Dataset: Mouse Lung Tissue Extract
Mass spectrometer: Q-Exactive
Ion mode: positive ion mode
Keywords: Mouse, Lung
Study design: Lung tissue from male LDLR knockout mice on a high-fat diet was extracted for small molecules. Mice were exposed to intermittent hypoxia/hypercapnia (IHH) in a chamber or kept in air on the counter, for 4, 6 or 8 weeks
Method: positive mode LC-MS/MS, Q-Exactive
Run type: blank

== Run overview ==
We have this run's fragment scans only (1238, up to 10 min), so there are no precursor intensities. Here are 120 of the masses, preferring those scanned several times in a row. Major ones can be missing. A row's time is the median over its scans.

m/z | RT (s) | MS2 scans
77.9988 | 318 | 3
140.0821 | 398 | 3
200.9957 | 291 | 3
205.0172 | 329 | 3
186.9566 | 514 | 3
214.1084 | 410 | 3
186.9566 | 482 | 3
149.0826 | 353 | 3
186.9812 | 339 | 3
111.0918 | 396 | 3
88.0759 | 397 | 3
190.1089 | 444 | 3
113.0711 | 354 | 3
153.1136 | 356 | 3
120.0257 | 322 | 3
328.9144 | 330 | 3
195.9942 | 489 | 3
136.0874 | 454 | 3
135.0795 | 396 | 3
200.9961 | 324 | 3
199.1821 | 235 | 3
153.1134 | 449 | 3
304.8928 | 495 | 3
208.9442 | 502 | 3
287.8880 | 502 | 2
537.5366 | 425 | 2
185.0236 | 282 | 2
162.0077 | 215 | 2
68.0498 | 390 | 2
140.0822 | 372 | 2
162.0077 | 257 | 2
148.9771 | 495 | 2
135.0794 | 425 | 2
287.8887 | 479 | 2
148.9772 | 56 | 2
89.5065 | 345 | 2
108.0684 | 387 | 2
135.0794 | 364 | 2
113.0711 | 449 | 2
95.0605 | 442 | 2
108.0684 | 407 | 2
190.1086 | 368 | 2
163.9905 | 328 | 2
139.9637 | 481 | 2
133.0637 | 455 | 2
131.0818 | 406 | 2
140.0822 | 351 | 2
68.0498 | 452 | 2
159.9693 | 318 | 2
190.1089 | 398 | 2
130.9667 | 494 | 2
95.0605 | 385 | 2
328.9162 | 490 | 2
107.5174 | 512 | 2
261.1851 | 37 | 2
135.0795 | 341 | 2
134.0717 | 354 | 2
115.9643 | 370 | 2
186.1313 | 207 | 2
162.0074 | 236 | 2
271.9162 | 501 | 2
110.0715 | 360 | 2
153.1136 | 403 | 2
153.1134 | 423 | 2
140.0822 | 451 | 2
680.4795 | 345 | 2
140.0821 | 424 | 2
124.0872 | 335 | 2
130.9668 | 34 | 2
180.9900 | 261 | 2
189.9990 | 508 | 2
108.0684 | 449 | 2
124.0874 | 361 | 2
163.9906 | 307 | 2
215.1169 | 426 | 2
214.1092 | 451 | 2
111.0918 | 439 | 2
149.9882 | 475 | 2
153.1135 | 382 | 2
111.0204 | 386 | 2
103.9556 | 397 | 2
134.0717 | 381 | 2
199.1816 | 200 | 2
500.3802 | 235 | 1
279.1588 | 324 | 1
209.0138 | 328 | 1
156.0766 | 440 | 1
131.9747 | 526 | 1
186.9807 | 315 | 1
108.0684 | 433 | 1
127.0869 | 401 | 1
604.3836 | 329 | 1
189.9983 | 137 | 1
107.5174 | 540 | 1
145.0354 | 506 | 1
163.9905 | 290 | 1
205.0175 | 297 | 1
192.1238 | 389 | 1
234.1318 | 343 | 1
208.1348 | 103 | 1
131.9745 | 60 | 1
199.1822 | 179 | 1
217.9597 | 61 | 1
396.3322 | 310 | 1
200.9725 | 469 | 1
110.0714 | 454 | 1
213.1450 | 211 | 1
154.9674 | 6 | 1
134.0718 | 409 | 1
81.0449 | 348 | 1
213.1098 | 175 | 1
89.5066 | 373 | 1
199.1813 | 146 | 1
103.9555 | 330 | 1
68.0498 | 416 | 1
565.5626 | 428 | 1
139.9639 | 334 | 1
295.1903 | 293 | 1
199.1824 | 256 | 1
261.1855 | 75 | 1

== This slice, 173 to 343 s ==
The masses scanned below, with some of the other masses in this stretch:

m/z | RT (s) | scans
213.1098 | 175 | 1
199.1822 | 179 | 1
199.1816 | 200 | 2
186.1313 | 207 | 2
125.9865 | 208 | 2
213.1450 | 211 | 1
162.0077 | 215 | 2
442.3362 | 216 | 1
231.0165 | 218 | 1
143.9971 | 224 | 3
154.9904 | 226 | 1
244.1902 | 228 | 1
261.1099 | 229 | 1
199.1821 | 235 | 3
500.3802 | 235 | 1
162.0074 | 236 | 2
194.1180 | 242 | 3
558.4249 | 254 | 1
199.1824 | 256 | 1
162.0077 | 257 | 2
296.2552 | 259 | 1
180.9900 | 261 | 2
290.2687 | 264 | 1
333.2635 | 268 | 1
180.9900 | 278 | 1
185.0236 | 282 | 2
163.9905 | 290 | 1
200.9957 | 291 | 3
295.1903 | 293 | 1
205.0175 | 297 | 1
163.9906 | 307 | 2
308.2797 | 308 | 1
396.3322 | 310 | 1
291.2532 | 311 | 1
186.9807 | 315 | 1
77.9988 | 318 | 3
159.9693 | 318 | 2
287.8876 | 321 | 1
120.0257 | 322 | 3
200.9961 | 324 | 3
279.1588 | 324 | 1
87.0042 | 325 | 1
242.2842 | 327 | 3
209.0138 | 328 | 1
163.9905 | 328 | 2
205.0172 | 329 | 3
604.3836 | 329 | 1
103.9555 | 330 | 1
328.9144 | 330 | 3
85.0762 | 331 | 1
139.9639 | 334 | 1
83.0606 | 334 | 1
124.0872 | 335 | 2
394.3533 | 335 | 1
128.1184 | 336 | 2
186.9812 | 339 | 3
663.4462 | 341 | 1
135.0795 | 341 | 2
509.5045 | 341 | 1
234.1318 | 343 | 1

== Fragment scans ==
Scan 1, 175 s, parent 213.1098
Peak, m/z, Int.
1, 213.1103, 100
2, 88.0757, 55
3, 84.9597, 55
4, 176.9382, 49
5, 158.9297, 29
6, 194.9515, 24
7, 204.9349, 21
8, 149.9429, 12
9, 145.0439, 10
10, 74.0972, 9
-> Ion formula probably C9H18NaO4+. This ion alone may not settle the call. Much of the strong signal is not assigned to this ion.

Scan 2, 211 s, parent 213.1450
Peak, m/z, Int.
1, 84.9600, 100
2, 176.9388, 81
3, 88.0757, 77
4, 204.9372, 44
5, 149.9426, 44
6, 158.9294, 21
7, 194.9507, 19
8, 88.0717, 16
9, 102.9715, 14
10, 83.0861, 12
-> No confident match or formula.

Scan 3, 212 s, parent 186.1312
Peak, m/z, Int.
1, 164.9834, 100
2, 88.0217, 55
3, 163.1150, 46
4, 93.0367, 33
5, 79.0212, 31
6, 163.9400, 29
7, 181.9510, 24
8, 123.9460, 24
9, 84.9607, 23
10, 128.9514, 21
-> Ion formula probably C10H20NS+. Much of the strong signal is not assigned to this ion.

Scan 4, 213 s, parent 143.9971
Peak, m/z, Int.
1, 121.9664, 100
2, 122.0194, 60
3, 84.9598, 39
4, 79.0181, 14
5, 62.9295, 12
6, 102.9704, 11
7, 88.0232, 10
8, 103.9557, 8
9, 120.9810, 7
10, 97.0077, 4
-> Reads as inorganic or metal-containing ion. A better scan would help confirm this. Estimated probability 0.78.

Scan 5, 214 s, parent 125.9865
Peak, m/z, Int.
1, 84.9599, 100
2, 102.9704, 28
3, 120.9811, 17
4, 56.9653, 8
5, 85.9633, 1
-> Likely calcium adduct ion: CaC3H4NO2+. Estimated probability 0.65.

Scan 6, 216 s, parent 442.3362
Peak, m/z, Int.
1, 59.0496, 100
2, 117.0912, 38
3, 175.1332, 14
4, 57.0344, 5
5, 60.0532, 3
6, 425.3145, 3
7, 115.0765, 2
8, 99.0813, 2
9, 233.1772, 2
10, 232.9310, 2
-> Likely PPG (7), CC(O)COC(C)COC(C)COC(C)COC(C)COC(C)COC(C)CO (C21H44O8, [M+NH4]+). Estimated probability 0.86. Class: Organooxygen compounds.
Candidates for C21H44O8 [M+NH4]+, with the chance of each:
  PPG (7), CC(O)COC(C)COC(C)COC(C)COC(C)COC(C)COC(C)CO: 86%
  CC(O)COCC(C)OCC(C)OCC(C)OCC(C)OCC(C)OCC(C)O: 3%
  none of these: 11%
Annotated peaks:
  m/z 57.0344 C3H5O+
  m/z 59.0496 C3H7O+
  m/z 117.0912 C6H13O2+
  m/z 175.1332 C9H19O3+

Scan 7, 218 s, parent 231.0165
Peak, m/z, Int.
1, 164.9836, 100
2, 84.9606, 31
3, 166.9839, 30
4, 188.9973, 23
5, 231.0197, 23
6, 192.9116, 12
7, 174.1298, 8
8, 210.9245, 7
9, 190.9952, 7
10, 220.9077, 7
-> Reads as inorganic or metal-containing ion. Estimated probability 0.80.

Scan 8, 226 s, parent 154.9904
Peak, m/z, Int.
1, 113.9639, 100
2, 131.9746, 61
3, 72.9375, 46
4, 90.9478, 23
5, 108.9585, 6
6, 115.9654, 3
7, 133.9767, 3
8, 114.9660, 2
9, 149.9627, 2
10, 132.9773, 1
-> Reads as inorganic or metal-containing ion. Estimated probability 0.80.

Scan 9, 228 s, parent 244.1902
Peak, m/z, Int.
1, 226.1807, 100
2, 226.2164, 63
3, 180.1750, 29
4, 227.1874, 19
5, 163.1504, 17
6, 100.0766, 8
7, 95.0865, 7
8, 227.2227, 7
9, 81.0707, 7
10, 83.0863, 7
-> Likely formula C13H25NO3 ([M+H]+, ion C13H26NO3+). Estimated probability 0.90. Class: Fatty Acyls.
Candidates for C13H25NO3 [M+H]+, with the chance of each:
  13-amino-13-oxotridecanoic acid, NC(=O)CCCCCCCCCCCC(=O)O (in silico): 21%
  none of these: 79%
Annotated peaks:
  m/z 81.0707 C6H9+
  m/z 83.0863 C6H11+
  m/z 95.0865 C7H11+
  m/z 100.0766 C5H10NO+
  m/z 180.1750 C12H22N+
  m/z 226.1807 C13H24NO2+

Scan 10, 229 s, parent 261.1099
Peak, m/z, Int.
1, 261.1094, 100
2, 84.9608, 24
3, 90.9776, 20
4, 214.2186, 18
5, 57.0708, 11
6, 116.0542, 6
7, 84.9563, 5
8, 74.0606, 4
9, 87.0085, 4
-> The ion is C13H18NaO4+. This ion alone may not settle the call.

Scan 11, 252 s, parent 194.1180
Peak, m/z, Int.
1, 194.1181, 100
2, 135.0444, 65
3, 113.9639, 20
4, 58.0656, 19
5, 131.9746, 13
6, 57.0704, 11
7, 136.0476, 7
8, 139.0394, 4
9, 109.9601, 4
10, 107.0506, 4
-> The ion is C11H16NO2+. Estimated probability 0.92.
Candidates for C11H16NO2 [M]+, with the chance of each:
  (4-carboxyphenyl)methyl-trimethylazanium, C[N+](C)(C)Cc1ccc(C(=O)O)cc1: 22%
  (3-carboxyphenyl)methyl-trimethylazanium, C[N+](C)(C)Cc1cccc(C(=O)O)c1: 6%
  none of these: 72%
Annotated peaks:
  m/z 57.0704 C4H9+
  m/z 58.0656 C3H8N+
  m/z 135.0444 C8H7O2+
  m/z 194.1181 precursor

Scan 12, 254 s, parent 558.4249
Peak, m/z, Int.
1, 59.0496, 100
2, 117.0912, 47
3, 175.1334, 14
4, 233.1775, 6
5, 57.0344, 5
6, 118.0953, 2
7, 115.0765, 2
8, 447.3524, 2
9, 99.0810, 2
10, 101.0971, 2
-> Best structure, with high confidence: PPG (9), CC(O)COC(C)COC(C)COC(C)COC(C)COC(C)COC(C)COC(C)COC(C)CO (C27H56O10, [M+NH4]+). Estimated probability 0.97. Class: Organooxygen compounds.
Candidates for C27H56O10 [M+NH4]+, with the chance of each:
  PPG (9), CC(O)COC(C)COC(C)COC(C)COC(C)COC(C)COC(C)COC(C)COC(C)CO: 97%
  none of these: 3%
Annotated peaks:
  m/z 57.0344 C3H5O+
  m/z 59.0496 C3H7O+
  m/z 117.0912 C6H13O2+
  m/z 175.1334 C9H19O3+

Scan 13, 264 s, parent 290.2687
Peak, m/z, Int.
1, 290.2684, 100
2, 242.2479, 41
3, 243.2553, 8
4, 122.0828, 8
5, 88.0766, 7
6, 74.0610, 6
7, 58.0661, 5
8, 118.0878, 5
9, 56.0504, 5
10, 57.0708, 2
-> Likely formula C16H35NO3 ([M+H]+, ion C16H36NO3+). Estimated probability 0.90. Class: Organonitrogen compounds.
Candidates for C16H35NO3 [M+H]+, with the chance of each:
  N,N-bis(2-hydroxyethyl)dodecan-1-amine oxide, CCCCCCCCCCCC[N+]([O-])(CCO)CCO: 49%
  none of these: 51%
Annotated peaks:
  m/z 56.0504 C3H6N+
  m/z 57.0708 C4H9+
  m/z 58.0661 C3H8N+
  m/z 74.0610 C3H8NO+
  m/z 88.0766 C4H10NO+
  m/z 242.2479 C15H32NO+
  m/z 290.2684 precursor

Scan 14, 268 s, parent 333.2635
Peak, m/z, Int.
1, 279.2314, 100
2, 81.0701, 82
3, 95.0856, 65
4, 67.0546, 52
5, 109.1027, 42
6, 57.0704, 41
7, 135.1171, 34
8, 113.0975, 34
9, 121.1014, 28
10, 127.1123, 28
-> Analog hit: FA 18:1;O2 | [M+H]+ | delta +18.0106 | +H2O. That gives C18H37O5+. Likely change: water added: a hydrated form, or a less dehydrated ion of the same compound. The link is tentative.
Annotated peaks:
  m/z 57.0704 C4H9+
  m/z 67.0546 C5H7+
  m/z 81.0701 C6H9+
  m/z 95.0856 C7H11+
  m/z 121.1014 C9H13+
  m/z 127.1123 C8H15O+
  m/z 135.1171 C10H15+
  m/z 279.2314 C18H31O2+

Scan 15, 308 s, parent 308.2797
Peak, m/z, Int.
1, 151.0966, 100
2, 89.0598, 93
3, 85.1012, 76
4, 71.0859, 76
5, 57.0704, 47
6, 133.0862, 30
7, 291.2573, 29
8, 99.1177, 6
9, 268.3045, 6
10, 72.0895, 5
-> Likely formula C16H34O4 ([M+NH4]+, ion C16H38NO4+). Estimated probability 0.97. Class: Organooxygen compounds.
Candidates for C16H34O4 [M+NH4]+, with the chance of each:
  2-[2-(2-decoxyethoxy)ethoxy]ethanol, CCCCCCCCCCOCCOCCOCCO: 49%
  2-[2-[2-(8-methylnonoxy)ethoxy]ethoxy]ethanol, CC(C)CCCCCCCOCCOCCOCCO: 14%
  2-[2-[2-(3-methylnonoxy)ethoxy]ethoxy]ethanol, CCCCCCC(C)CCOCCOCCOCCO: 6%
  2-[2-[2-(7-methylnonoxy)ethoxy]ethoxy]ethanol, CCC(C)CCCCCCOCCOCCOCCO: 4%
  none of these: 27%
Annotated peaks:
  m/z 57.0704 C4H9+
  m/z 71.0859 C5H11+
  m/z 85.1012 C6H13+
  m/z 99.1177 C7H15+
  m/z 151.0966 C6H15O4+

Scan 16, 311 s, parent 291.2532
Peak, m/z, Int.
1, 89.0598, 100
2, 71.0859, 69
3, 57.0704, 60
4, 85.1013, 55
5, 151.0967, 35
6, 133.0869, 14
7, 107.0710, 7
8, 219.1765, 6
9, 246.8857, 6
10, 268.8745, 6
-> Elutes with scan 15, and the two masses fit one molecule, C16H34O4, as [M+NH4]+ there and [M+H]+ here. [M+H]+ of C16H34O4; a weak lead is 2-[2-(2-decoxyethoxy)ethoxy]ethanol, CCCCCCCCCCOCCOCCOCCO or something close to it. Estimated probability 0.53. Class: Organooxygen compounds.
Annotated peaks:
  m/z 57.0704 C4H9+
  m/z 71.0859 C5H11+
  m/z 85.1013 C6H13+
  m/z 107.0710 C4H11O3+
  m/z 151.0967 C6H15O4+

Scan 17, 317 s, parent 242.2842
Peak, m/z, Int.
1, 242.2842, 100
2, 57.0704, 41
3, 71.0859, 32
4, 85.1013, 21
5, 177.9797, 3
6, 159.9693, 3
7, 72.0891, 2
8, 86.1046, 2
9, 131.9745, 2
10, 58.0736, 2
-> The ion is C16H36N+. Estimated probability 1.00. Class: Organonitrogen compounds.
Annotated peaks:
  m/z 57.0704 C4H9+
  m/z 71.0859 C5H11+
  m/z 85.1013 C6H13+
  m/z 242.2842 precursor

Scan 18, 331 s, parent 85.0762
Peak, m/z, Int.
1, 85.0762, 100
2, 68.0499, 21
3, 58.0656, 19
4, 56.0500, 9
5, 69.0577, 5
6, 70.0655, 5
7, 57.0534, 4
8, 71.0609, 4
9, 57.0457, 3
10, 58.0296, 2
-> Likely formula C4H8N2 ([M+H]+, ion C4H9N2+). Estimated probability 0.86.
Annotated peaks:
  m/z 56.0500 C3H6N+
  m/z 57.0457 C2H5N2+
  m/z 58.0656 C3H8N+
  m/z 68.0499 C4H6N+
  m/z 71.0609 C3H7N2+
  m/z 85.0762 precursor

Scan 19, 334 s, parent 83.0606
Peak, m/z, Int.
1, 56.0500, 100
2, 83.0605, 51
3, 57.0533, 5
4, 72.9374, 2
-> Likely formula C4H6N2 ([M+H]+, ion C4H7N2+). Estimated probability 0.98. Class: Azoles.
Candidates for C4H6N2 [M+H]+, with the chance of each:
  Fomepizole, Cc1cn[nH]c1: 30%
  4-methylimidazole, Cc1cnc[nH]1: 5%
  1-Methylimidazole, Cn1ccnc1: 5%
  none of these: 60%
Annotated peaks:
  m/z 56.0500 C3H6N+
  m/z 83.0605 precursor

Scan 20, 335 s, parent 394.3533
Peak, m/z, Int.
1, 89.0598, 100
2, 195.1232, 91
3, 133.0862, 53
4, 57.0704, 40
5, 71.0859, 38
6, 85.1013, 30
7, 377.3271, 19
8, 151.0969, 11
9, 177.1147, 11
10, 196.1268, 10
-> Likely formula C21H44O5 ([M+NH4]+, ion C21H48NO5+). Estimated probability 0.99. Class: Organooxygen compounds.
Annotated peaks:
  m/z 57.0704 C4H9+
  m/z 71.0859 C5H11+
  m/z 85.1013 C6H13+
  m/z 151.0969 C6H15O4+
  m/z 195.1232 C8H19O5+
  m/z 377.3271 C21H45O5+

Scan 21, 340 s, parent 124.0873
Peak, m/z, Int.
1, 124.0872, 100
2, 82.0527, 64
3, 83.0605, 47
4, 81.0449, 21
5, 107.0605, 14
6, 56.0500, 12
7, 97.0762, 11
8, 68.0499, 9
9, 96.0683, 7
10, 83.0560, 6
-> The ion is C6H10N3+. Estimated probability 1.00.
Annotated peaks:
  m/z 56.0500 C3H6N+
  m/z 68.0499 C4H6N+
  m/z 81.0449 C4H5N2+
  m/z 83.0605 C4H7N2+
  m/z 97.0762 C5H9N2+
  m/z 107.0605 C6H7N2+
  m/z 124.0872 precursor

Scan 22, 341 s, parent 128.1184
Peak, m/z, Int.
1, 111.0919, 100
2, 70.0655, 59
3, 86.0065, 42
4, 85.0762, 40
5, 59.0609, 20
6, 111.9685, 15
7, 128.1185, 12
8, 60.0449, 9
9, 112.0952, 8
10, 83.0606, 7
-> The ion is C6H14N3+. Estimated probability 1.00.
Candidates for C6H13N3 [M+H]+, with the chance of each:
  2-(2-methyl-4,5-dihydroimidazol-1-yl)ethanamine, CC1=NCCN1CCN: 10%
  none of these: 90%
Annotated peaks:
  m/z 59.0609 C2H7N2+
  m/z 70.0655 C4H8N+
  m/z 83.0606 C4H7N2+
  m/z 85.0762 C4H9N2+
  m/z 111.0919 C6H11N2+
  m/z 128.1185 precursor

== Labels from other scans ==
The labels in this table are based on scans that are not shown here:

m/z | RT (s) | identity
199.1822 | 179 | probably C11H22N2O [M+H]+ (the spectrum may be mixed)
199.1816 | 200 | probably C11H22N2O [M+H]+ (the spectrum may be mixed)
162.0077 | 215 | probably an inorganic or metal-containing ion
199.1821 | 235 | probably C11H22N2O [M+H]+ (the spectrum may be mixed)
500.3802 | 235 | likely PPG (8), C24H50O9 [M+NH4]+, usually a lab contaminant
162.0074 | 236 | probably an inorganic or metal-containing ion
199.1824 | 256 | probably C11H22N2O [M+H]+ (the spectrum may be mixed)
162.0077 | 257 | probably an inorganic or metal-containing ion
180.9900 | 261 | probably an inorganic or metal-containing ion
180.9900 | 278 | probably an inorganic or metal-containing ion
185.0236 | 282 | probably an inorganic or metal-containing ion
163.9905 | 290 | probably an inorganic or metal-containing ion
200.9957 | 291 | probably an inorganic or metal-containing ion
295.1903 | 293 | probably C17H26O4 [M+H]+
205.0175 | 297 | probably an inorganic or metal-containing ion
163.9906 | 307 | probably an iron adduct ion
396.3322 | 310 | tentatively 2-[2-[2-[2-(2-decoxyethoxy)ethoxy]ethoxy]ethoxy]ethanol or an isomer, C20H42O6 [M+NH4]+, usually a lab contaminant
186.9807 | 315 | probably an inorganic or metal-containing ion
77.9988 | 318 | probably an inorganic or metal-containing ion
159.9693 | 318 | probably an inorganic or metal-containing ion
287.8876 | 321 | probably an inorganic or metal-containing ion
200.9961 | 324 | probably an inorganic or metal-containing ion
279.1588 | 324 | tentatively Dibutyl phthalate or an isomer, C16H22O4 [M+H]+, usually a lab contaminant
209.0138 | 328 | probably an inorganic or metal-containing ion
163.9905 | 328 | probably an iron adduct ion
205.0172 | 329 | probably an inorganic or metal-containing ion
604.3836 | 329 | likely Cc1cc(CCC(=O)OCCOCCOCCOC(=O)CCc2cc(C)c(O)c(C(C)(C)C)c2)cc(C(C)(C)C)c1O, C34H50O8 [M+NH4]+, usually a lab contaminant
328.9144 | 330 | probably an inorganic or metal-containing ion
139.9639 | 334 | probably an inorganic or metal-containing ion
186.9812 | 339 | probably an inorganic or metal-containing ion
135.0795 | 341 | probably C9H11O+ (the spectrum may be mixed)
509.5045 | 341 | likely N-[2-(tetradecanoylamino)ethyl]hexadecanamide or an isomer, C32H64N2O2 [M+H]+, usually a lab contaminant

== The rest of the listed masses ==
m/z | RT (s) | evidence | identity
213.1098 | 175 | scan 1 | tentatively C9H18NaO4+ (the spectrum may be mixed)
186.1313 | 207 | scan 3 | tentatively C10H20NS+ (the spectrum may be mixed)
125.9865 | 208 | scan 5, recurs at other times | probably a calcium adduct ion (perhaps background, or a peak's tail)
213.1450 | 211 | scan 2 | unlabelled
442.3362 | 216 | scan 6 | likely PPG (7), C21H44O8 [M+NH4]+, usually a lab contaminant
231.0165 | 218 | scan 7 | probably an inorganic or metal-containing ion
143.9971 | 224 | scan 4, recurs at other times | probably an inorganic or metal-containing ion (perhaps background, or a peak's tail)
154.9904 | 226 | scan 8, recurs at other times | probably an inorganic or metal-containing ion (perhaps background, or a peak's tail)
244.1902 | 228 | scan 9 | probably C13H25NO3 [M+H]+
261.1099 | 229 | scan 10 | probably C13H18NaO4+
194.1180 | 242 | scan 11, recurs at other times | C11H16NO2+ (perhaps background, or a peak's tail)
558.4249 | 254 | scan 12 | PPG (9), C27H56O10 [M+NH4]+, usually a lab contaminant
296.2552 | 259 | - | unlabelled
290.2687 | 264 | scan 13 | probably C16H35NO3 [M+H]+
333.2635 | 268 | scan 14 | C18H37O5+
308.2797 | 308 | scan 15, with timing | probably [M+NH4]+ of the molecule that gives 291.2532 (tentatively 2-[2-(2-decoxyethoxy)ethoxy]ethanol or an isomer), usually a lab contaminant
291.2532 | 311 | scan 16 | tentatively 2-[2-(2-decoxyethoxy)ethoxy]ethanol or an isomer, C16H34O4 [M+H]+, usually a lab contaminant
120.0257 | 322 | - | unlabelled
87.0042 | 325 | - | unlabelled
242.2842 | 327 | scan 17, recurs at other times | C16H36N+ (perhaps background, or a peak's tail)
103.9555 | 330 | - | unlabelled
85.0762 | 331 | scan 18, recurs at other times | probably C4H8N2 [M+H]+ (perhaps background, or a peak's tail)
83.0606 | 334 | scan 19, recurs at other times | probably C4H6N2 [M+H]+ (perhaps background, or a peak's tail)
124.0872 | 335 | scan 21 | C6H10N3+
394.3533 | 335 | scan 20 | probably C21H44O5 [M+NH4]+
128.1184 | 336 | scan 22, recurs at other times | C6H14N3+ (perhaps background, or a peak's tail)
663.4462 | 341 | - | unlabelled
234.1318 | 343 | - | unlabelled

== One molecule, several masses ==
- At 311 s, 2 masses probably come from one molecule, tentatively 2-[2-(2-decoxyethoxy)ethoxy]ethanol or an isomer (C16H34O4), usually a lab contaminant: 291.2532 [M+H]+ and 308.2797 [M+NH4]+.